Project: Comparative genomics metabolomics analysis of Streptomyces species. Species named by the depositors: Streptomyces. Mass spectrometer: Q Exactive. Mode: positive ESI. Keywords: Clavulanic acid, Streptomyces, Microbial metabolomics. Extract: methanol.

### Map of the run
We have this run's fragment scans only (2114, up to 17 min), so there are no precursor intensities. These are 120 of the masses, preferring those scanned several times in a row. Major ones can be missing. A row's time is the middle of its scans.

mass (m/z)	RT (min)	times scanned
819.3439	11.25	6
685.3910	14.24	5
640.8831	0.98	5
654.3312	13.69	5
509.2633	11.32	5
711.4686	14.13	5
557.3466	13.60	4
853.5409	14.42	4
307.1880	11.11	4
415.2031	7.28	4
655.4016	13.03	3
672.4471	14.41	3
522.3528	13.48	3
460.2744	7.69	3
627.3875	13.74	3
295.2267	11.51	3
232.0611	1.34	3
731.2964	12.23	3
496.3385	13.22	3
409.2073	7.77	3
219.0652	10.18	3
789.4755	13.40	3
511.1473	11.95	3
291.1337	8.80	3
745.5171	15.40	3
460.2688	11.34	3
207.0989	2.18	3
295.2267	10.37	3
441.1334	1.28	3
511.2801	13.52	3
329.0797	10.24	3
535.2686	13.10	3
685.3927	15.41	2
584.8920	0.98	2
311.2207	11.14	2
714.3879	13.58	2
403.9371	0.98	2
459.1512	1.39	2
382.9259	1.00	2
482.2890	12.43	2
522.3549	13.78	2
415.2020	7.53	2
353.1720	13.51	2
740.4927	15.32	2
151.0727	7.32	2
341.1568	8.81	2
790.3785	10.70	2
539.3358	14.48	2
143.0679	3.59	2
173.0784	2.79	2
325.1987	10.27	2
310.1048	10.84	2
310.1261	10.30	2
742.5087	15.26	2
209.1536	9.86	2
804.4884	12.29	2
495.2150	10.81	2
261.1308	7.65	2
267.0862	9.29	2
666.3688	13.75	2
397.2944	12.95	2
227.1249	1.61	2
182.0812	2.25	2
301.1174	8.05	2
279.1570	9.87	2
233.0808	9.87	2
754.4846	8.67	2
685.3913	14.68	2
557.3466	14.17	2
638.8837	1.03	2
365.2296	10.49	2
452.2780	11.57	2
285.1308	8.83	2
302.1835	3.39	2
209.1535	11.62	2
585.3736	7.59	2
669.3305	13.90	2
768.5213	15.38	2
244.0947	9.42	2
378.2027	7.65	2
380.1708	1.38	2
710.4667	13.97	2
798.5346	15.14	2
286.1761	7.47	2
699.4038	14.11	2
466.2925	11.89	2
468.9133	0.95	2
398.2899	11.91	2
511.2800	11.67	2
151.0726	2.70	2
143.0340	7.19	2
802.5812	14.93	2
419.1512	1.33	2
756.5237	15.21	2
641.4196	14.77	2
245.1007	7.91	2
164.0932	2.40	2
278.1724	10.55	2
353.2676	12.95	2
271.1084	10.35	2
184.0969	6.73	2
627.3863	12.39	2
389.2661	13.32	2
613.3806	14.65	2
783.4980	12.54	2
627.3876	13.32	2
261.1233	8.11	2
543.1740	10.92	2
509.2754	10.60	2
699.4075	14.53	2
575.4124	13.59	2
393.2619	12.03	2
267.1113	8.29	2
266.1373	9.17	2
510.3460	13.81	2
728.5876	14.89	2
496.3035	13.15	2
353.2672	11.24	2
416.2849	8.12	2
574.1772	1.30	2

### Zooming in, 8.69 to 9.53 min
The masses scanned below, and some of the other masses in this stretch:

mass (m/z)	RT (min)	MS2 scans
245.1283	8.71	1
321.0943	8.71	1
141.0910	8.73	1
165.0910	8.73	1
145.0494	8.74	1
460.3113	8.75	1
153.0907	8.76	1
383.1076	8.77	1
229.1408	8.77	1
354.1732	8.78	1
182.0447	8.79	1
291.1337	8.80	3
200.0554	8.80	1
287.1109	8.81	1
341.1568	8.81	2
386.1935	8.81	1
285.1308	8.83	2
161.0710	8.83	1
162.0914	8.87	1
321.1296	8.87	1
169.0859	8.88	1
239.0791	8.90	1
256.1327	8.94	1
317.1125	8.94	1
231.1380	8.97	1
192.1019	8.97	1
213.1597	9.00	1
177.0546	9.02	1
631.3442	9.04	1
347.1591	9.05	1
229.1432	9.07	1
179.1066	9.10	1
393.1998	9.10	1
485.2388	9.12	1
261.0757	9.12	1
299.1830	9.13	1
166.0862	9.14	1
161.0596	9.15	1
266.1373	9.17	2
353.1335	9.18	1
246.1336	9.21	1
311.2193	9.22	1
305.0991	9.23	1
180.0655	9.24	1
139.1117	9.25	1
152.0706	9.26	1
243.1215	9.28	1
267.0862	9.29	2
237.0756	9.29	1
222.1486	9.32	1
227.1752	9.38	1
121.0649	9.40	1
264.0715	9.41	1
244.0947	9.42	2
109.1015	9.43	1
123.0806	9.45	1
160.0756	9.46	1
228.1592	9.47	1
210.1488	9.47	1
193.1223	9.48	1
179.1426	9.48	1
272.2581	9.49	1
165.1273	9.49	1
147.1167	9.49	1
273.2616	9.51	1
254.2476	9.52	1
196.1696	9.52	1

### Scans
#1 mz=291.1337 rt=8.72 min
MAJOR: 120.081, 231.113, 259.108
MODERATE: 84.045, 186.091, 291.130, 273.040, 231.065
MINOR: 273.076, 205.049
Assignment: Tentatively COC(=O)CCC1NC(=O)C(Cc2ccccc2)NC1=O or a related isomer (C15H18N2O4, [M+H]+).
Peak formulas, by exact mass: 84.045 = C4H6NO+; 120.081 = C8H10N+ (C7H9NO4 lost); 186.091 = C12H12NO+ (C3H7NO3 lost); 231.065 = C13H11O4+ (C2H8N2 lost); 231.113 = C13H15N2O2+ (C2H4O2 lost); 259.108 = C14H15N2O3+ (CH4O lost)

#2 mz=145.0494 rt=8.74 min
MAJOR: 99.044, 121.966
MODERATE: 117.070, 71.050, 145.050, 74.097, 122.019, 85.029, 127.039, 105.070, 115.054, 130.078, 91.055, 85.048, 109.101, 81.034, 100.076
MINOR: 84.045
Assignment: Composition C6H9O4+; not identified further.
Peak formulas, by exact mass: 71.050 = C4H7O+ (C2H2O3 lost); 81.034 = C5H5O+ (CH2O2 + H2O lost); 85.029 = C4H5O2+ (C2H4O2 lost); 99.044 = C5H7O2+ (CH2O2 lost); 127.039 = C6H7O3+ (H2O lost); 145.050 = C6H9O4+ (precursor)

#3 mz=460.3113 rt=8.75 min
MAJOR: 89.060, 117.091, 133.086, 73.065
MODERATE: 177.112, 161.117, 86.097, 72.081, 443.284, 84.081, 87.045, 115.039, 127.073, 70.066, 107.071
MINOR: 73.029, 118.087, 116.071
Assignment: [M+NH4]+ of C20H42O10, probably PEG-10EO, CCOCCOCCOCCOCCOCCOCCOCCOCCOCCO.
Chance of each structure for C20H42O10 [M+NH4]+: PEG-10EO, CCOCCOCCOCCOCCOCCOCCOCCOCCOCCO 72%; not listed 28%
Peak formulas, by exact mass: 73.029 = C3H5O2+; 73.065 = C4H9O+ from *CCOCC; 87.045 = C4H7O2+; 89.060 = C4H9O2+; 107.071 = C4H11O3+ from *OCCOCCO; 115.039 = C5H7O3+; 117.091 = C6H13O2+ from *CCOCCOCC; 133.086 = C6H13O3+; 161.117 = C8H17O3+ from *CCOCCOCCOCC; 177.112 = C8H17O4+

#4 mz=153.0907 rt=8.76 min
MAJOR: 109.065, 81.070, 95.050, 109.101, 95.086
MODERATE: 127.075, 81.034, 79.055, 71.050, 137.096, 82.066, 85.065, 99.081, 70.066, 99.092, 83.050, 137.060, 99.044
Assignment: Losses from the precursor: CO2 to 109.101. By mass alone: 137.096 C9H13O+, 109.101 C8H13+, 109.065 C7H9O+, 99.092 C5H11N2+, 99.081 C6H11O+, 99.044 C5H7O2+, 95.086 C7H11+, 95.050 C6H7O+, 85.065 C5H9O+, 83.050 C5H7O+, 82.066 C5H8N+, 81.070 C6H9+, 81.034 C5H5O+, 79.055 C6H7+, 71.050 C4H7O+.

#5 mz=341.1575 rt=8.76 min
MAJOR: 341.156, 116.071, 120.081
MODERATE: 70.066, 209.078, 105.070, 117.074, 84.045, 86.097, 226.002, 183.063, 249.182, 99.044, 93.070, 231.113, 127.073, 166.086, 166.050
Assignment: By mass alone: 120.081 C8H10N+, 116.071 C5H10NO2+, 105.070 C8H9+, 99.044 C5H7O2+, 93.070 C7H9+, 86.097 C5H12N+, 84.045 C4H6NO+, 70.066 C4H8N+. Often a marker: 120.081 (phenylalanine immonium), 86.097 (leucine or isoleucine immonium), 84.045 (glutamate or glutamine fragment); isomers are possible.

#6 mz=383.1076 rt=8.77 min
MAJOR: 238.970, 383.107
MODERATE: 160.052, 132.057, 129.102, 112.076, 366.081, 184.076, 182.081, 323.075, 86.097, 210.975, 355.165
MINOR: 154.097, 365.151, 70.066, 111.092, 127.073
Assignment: Losses from the precursor: NH3 to 366.081. By mass alone: 129.102 C6H13N2O+, 112.076 C6H10NO+, 86.097 C5H12N+. Candidate ion formulas, none certain: C16H24BrN4O2+ 0.19.

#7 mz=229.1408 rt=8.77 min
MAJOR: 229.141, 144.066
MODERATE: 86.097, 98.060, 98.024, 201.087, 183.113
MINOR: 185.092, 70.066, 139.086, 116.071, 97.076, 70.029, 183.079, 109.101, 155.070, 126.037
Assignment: By mass alone: 97.076 C5H9N2+.

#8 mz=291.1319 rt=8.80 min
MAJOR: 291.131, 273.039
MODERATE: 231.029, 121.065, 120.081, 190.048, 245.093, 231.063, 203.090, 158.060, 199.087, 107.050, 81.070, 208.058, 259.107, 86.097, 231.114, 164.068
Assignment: Ion formula probably C13H20N2NaO4+. Another ion of the same compound would help confirm this.

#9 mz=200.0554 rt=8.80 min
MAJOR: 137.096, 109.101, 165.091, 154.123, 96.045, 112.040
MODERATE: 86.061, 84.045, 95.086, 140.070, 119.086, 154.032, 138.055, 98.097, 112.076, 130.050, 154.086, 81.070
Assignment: Ion formula probably C8H10NO5+. Some main peaks are unassigned, so the spectrum may be mixed.

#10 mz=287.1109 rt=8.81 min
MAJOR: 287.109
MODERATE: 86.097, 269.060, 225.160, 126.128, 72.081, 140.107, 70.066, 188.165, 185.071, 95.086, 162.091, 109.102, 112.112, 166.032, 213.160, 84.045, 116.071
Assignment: By mass alone: 162.091 C10H12NO+, 140.107 C8H14NO+, 116.071 C5H10NO2+, 112.112 C7H14N+, 109.102 C8H13+, 95.086 C7H11+, 86.097 C5H12N+, 84.045 C4H6NO+, 72.081 C4H10N+, 70.066 C4H8N+. Often a marker: 86.097 (leucine or isoleucine immonium), 84.045 (glutamate or glutamine fragment), 70.066 (proline immonium); isomers are possible.

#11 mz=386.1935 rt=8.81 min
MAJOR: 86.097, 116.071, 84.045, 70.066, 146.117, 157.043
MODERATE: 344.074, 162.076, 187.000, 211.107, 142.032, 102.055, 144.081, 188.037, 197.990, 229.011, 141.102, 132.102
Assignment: By mass alone: 146.117 C7H16NO2+, 144.081 C10H10N+, 132.102 C6H14NO2+, 116.071 C5H10NO2+, 102.055 C4H8NO2+, 86.097 C5H12N+, 84.045 C4H6NO+, 70.066 C4H8N+. Often a marker: 86.097 (leucine or isoleucine immonium), 84.045 (glutamate or glutamine fragment), 70.066 (proline immonium); isomers are possible.

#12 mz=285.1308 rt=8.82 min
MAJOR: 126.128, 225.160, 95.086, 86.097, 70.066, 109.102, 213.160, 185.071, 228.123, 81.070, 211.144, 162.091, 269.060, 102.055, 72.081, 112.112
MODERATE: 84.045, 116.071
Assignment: By mass alone: 126.128 C8H16N+, 116.071 C5H10NO2+, 112.112 C7H14N+, 109.102 C8H13+, 102.055 C4H8NO2+, 95.086 C7H11+, 86.097 C5H12N+, 84.045 C4H6NO+, 81.070 C6H9+, 72.081 C4H10N+, 70.066 C4H8N+. Often a marker: 86.097 (leucine or isoleucine immonium), 84.045 (glutamate or glutamine fragment), 70.066 (proline immonium); isomers are possible.

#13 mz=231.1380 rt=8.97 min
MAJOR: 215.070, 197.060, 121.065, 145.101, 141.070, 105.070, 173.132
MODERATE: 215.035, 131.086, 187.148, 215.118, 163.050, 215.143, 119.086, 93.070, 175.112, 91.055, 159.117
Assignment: Losses from the precursor: CO2 to 187.148. By mass alone: 173.132 C13H17+, 159.117 C12H15+, 145.101 C11H13+, 141.070 C11H9+, 131.086 C10H11+, 121.065 C8H9O+, 119.086 C9H11+, 105.070 C8H9+, 93.070 C7H9+, 91.055 C7H7+. Often a marker: 91.055 (benzyl or tropylium); isomers are possible.

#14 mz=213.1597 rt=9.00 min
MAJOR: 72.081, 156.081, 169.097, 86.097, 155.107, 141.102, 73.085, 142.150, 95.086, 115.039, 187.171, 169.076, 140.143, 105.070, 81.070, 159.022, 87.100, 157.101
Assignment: Ion formula probably C11H21N2O2+.
Peak formulas, by exact mass: 72.081 = C4H10N+ (C7H11NO2 lost); 81.070 = C6H9+ (C5H12N2O2 lost); 86.097 = C5H12N+ (C6H9NO2 lost); 95.086 = C7H11+ (C4H10N2O2 lost); 105.070 = C8H9+; 140.143 = C9H18N+ (C2H3NO2 lost); 141.102 = C7H13N2O+ (C4H8O lost); 155.107 = C9H15O2+ (C2H6N2 lost); 169.097 = C8H13N2O2+ (C3H8 lost)

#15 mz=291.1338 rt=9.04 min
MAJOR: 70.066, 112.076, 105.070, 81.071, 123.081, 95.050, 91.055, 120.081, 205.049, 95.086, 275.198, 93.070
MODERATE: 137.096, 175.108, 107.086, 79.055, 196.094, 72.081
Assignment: Composition C15H19N2O4+; not identified further. Another ion of the same compound would help confirm this.
Peak formulas, by exact mass: 70.066 = C4H8N+; 72.081 = C4H10N+; 79.055 = C6H7+; 81.071 = C6H9+; 91.055 = C7H7+; 93.070 = C7H9+ (C8H10N2O4 lost); 95.050 = C6H7O+ (C9H12N2O3 lost); 95.086 = C7H11+ (C8H8N2O4 lost); 105.070 = C8H9+ (C7H10N2O4 lost); 107.086 = C8H11+ (C7H8N2O4 lost); 112.076 = C6H10NO+ (C9H9NO3 lost); 120.081 = C8H10N+ (C7H9NO4 lost); 123.081 = C8H11O+ (C7H8N2O3 lost); 137.096 = C9H13O+ (C6H6N2O3 lost); 175.108 = C7H15N2O3+ (C8H4O lost); 205.049 = C11H9O4+ (C4H10N2 lost)

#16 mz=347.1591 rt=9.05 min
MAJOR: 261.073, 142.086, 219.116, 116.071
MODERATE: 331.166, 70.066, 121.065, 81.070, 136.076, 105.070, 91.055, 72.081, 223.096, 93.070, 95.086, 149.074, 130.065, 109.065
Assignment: By mass alone: 142.086 C7H12NO2+, 136.076 C8H10NO+, 130.065 C9H8N+, 121.065 C8H9O+, 116.071 C5H10NO2+, 109.065 C7H9O+, 105.070 C8H9+, 95.086 C7H11+, 93.070 C7H9+, 91.055 C7H7+, 81.070 C6H9+, 72.081 C4H10N+, 70.066 C4H8N+. Often a marker: 136.076 (tyrosine immonium), 91.055 (benzyl or tropylium), 70.066 (proline immonium); isomers are possible.

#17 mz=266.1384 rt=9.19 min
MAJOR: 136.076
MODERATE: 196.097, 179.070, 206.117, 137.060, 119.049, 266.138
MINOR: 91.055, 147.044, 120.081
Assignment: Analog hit: 3-hydroxypentanoyl tyrosine | CCC(O)CC(=O)NC(Cc1ccc(O)cc1)C(=O)O | [M+H]+ | delta -15.9949 | -O. (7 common, 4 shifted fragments) Formula C14H19NO4, [M+H]+. Most simply one oxygen fewer (a deoxy form), position undetermined.
Peak formulas, by exact mass: 91.055 = C7H7+ (C7H13NO4 lost); 119.049 = C8H7O+ (C6H13NO3 lost); 120.081 = C8H10N+ (C6H10O4 lost); 136.076 = C8H10NO+ (C6H10O3 lost); 137.060 = C8H9O2+ (C6H11NO2 lost); 147.044 = C9H7O2+ (C5H13NO2 lost); 179.070 = C10H11O3+ (C4H9NO lost); 196.097 = C10H14NO3+ (C4H6O lost); 206.117 = C12H16NO2+ (C2H4O2 lost); 266.138 = C14H20NO4+ (precursor)

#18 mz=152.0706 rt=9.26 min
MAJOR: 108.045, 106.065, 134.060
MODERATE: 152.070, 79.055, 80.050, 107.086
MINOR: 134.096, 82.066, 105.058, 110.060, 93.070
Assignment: Composition C8H10NO2+; not identified further. May be an in-source fragment.
Peak formulas, by exact mass: 79.055 = C6H7+ (C2H3NO2 lost); 80.050 = C5H6N+ (C3H4O2 lost); 106.065 = C7H8N+ (CH2O2 lost); 108.045 = C6H6NO+ (C2H4O lost); 134.060 = C8H8NO+ (H2O lost); 152.070 = C8H10NO2+ (precursor)

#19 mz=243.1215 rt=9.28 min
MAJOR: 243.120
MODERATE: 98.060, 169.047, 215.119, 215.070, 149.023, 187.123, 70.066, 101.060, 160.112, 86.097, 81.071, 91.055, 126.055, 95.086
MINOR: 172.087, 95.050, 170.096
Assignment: By mass alone: 101.060 C5H9O2+, 98.060 C5H8NO+, 95.086 C7H11+, 95.050 C6H7O+, 91.055 C7H7+, 86.097 C5H12N+, 81.071 C6H9+, 70.066 C4H8N+. Often a marker: 91.055 (benzyl or tropylium), 86.097 (leucine or isoleucine immonium), 70.066 (proline immonium); isomers are possible.

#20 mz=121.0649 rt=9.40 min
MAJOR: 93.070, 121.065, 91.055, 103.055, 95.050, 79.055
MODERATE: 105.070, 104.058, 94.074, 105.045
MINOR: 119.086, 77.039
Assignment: Composition C8H9O+; not identified further.
Peak formulas, by exact mass: 79.055 = C6H7+ (C2H2O lost); 91.055 = C7H7+ (CH2O lost); 93.070 = C7H9+ (CO lost); 95.050 = C6H7O+ (C2H2 lost); 103.055 = C8H7+ (H2O lost); 121.065 = C8H9O+ (precursor)

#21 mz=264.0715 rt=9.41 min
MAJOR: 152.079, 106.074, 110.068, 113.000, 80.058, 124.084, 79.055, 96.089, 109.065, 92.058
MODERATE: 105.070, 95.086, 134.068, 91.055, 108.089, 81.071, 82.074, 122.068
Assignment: By mass alone: 81.071 C6H9+.

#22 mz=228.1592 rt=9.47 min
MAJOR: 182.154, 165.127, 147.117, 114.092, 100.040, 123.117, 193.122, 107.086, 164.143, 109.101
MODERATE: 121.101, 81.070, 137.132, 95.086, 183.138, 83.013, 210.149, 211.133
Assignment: Composition C12H22NO3+; not identified further.
Peak formulas, by exact mass: 81.070 = C6H9+ (C6H13NO3 lost); 83.013 = C4H3O2+ (C8H19NO lost); 95.086 = C7H11+ (C5H11NO3 lost); 100.040 = C4H6NO2+ (C8H16O lost); 107.086 = C8H11+ (C4H11NO3 lost); 109.101 = C8H13+ (C4H9NO3 lost); 114.092 = C6H12NO+ (C6H10O2 lost); 121.101 = C9H13+ (C3H9NO3 lost); 123.117 = C9H15+ (C3H7NO3 lost); 137.132 = C10H17+ (C2H5NO3 lost); 147.117 = C11H15+; 164.143 = C11H18N+ (CH2O2 + H2O lost); 165.127 = C11H17O+ (CH5NO2 lost); 182.154 = C11H20NO+ (CH2O2 lost); 183.138 = C11H19O2+ (CH3NO lost); 193.122 = C12H17O2+ (H2O + NH3 lost); 210.149 = C12H20NO2+ (H2O lost); 211.133 = C12H19O3+ (NH3 lost)

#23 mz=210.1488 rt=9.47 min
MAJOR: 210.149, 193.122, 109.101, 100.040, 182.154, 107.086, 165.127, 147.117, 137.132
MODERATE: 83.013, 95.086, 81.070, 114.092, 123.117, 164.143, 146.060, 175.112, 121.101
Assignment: Composition C12H20NO2+; not identified further.
Peak formulas, by exact mass: 81.070 = C6H9+ (C6H11NO2 lost); 83.013 = C4H3O2+ (C8H17N lost); 95.086 = C7H11+ (C5H9NO2 lost); 100.040 = C4H6NO2+ (C8H14 lost); 107.086 = C8H11+ (C4H9NO2 lost); 109.101 = C8H13+ (C4H7NO2 lost); 114.092 = C6H12NO+ (C6H8O lost); 121.101 = C9H13+ (C3H7NO2 lost); 123.117 = C9H15+ (C3H5NO2 lost); 137.132 = C10H17+ (C2H3NO2 lost); 147.117 = C11H15+ (CH5NO2 lost); 164.143 = C11H18N+ (CH2O2 lost); 165.127 = C11H17O+ (CH3NO lost); 175.112 = C12H15O+ (H2O + NH3 lost); 182.154 = C11H20NO+ (CO lost); 193.122 = C12H17O2+ (NH3 lost); 210.149 = C12H20NO2+ (precursor)

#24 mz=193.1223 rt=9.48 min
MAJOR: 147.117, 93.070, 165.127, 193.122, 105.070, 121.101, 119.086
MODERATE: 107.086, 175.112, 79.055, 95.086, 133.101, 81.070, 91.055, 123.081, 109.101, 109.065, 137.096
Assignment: Composition C12H17O2+; not identified further.
Peak formulas, by exact mass: 79.055 = C6H7+ (C6H10O2 lost); 81.070 = C6H9+ (C6H8O2 lost); 91.055 = C7H7+ (C5H10O2 lost); 93.070 = C7H9+ (C5H8O2 lost); 95.086 = C7H11+ (C5H6O2 lost); 105.070 = C8H9+ (C4H8O2 lost); 107.086 = C8H11+ (C4H6O2 lost); 109.065 = C7H9O+ (C5H8O lost); 109.101 = C8H13+ (C4H4O2 lost); 119.086 = C9H11+ (C3H6O2 lost); 121.101 = C9H13+ (C3H4O2 lost); 123.081 = C8H11O+ (C4H6O lost); 133.101 = C10H13+ (C2H4O2 lost); 137.096 = C9H13O+ (C3H4O lost); 147.117 = C11H15+ (CH2O2 lost); 165.127 = C11H17O+ (CO lost); 175.112 = C12H15O+ (H2O lost); 193.122 = C12H17O2+ (precursor)

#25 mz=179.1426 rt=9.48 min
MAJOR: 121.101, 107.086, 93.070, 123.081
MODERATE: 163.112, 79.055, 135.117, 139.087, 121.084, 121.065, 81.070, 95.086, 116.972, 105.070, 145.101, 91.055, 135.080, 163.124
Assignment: Composition C12H19O+; not identified further.
Peak formulas, by exact mass: 79.055 = C6H7+ (C6H12O lost); 81.070 = C6H9+ (C6H10O lost); 91.055 = C7H7+ (C5H12O lost); 93.070 = C7H9+ (C5H10O lost); 95.086 = C7H11+ (C5H8O lost); 105.070 = C8H9+ (C4H10O lost); 107.086 = C8H11+ (C4H8O lost); 121.065 = C8H9O+ (C4H10 lost); 121.101 = C9H13+ (C3H6O lost); 123.081 = C8H11O+ (C4H8 lost); 135.080 = C9H11O+ (C3H8 lost); 135.117 = C10H15+ (C2H4O lost); 145.101 = C11H13+; 163.112 = C11H15O+ (CH4 lost)

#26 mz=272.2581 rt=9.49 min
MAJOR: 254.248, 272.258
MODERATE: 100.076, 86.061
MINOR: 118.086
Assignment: Ion C16H34NO2+, likely [M+H]+ of C16H33NO2; structure open.
Chance of each structure for C16H33NO2 [M+H]+: CCCCCCCCCCCCN1CCOC(O)C1 (in silico) 11%; not listed 89%
Peak formulas, by exact mass: 86.061 = C4H8NO+ (C12H26O lost); 100.076 = C5H10NO+ (C11H24O lost); 254.248 = C16H32NO+ (H2O lost); 272.258 = C16H34NO2+ (precursor)

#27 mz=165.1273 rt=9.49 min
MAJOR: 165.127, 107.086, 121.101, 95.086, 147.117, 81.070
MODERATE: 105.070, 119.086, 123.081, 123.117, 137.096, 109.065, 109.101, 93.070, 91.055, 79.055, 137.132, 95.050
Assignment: Composition C11H17O+; not identified further.
Peak formulas, by exact mass: 79.055 = C6H7+ (C5H10O lost); 81.070 = C6H9+ (C5H8O lost); 91.055 = C7H7+ (C4H10O lost); 93.070 = C7H9+ (C4H8O lost); 95.050 = C6H7O+ (C5H10 lost); 95.086 = C7H11+ (C4H6O lost); 105.070 = C8H9+ (C3H8O lost); 107.086 = C8H11+ (C3H6O lost); 109.065 = C7H9O+ (C4H8 lost); 109.101 = C8H13+ (C3H4O lost); 119.086 = C9H11+ (C2H6O lost); 121.101 = C9H13+ (C2H4O lost); 123.081 = C8H11O+ (C3H6 lost); 123.117 = C9H15+ (C2H2O lost); 137.096 = C9H13O+ (C2H4 lost); 137.132 = C10H17+ (CO lost); 147.117 = C11H15+ (H2O lost); 165.127 = C11H17O+ (precursor)

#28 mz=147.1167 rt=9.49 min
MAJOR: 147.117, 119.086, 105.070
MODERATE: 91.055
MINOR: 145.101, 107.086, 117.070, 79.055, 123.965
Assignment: Composition C11H15+; not identified further.
Peak formulas, by exact mass: 79.055 = C6H7+ (C5H8 lost); 91.055 = C7H7+ (C4H8 lost); 105.070 = C8H9+ (C3H6 lost); 107.086 = C8H11+ (C3H4 lost); 117.070 = C9H9+ (C2H6 lost); 119.086 = C9H11+ (C2H4 lost); 147.117 = C11H15+ (precursor)

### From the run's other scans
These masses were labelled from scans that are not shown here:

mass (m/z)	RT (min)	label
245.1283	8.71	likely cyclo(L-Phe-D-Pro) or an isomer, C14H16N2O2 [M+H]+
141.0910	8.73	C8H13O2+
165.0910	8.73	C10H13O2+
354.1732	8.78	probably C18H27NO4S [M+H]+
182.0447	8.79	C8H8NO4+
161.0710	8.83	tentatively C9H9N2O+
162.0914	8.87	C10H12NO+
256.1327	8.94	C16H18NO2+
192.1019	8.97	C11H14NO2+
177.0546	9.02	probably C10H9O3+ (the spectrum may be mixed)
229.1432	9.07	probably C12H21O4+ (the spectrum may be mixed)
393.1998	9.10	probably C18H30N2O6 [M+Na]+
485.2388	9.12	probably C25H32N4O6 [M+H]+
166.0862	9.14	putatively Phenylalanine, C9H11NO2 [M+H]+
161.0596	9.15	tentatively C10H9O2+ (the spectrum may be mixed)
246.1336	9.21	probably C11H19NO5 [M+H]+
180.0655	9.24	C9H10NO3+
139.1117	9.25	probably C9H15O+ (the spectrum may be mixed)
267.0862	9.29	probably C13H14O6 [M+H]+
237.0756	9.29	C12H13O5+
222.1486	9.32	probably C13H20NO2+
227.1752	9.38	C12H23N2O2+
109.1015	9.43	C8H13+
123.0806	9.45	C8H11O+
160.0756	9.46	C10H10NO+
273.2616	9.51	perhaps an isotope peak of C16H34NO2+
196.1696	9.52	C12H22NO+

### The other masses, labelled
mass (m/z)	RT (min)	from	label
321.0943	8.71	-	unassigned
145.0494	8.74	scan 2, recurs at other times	C6H9O4+ (perhaps background, or a peak's tail)
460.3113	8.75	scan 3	likely PEG-10EO, C20H42O10 [M+NH4]+, usually a lab contaminant
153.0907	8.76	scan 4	unassigned
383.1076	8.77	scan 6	unassigned
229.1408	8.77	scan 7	unassigned
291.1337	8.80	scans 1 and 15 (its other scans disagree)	tentatively COC(=O)CCC1NC(=O)C(Cc2ccccc2)NC1=O or an isomer, C15H18N2O4 [M+H]+
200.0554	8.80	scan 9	tentatively C8H10NO5+ (the spectrum may be mixed)
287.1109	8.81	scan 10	unassigned
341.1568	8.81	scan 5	unassigned
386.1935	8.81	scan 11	unassigned
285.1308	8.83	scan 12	unassigned
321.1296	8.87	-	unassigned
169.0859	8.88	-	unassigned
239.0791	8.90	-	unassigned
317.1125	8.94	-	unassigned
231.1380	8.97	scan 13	unassigned
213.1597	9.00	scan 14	tentatively C11H21N2O2+
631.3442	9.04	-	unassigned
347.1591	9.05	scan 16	unassigned
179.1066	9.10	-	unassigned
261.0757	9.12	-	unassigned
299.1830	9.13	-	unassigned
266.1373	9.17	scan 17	probably C14H19NO4 [M+H]+
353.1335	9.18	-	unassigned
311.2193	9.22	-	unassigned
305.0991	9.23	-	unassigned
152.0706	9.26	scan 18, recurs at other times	C8H10NO2+ (perhaps background, or a peak's tail)
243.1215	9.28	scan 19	unassigned
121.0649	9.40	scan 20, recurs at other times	C8H9O+ (perhaps background, or a peak's tail)
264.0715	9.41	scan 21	unassigned
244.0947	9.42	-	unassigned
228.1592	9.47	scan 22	C12H22NO3+
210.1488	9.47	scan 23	C12H20NO2+
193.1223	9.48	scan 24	C12H17O2+
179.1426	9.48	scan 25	C12H19O+
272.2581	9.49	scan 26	probably C16H33NO2 [M+H]+
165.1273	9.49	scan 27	C11H17O+
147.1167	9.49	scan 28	C11H15+
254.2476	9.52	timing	probably [M+H-H2O]+ of the molecule that gives 272.2581 (C16H33NO2)

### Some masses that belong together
- At 9.49 min, 2 masses probably come from one molecule, C16H33NO2: 272.2581 [M+H]+ and 254.2476 [M+H-H2O]+.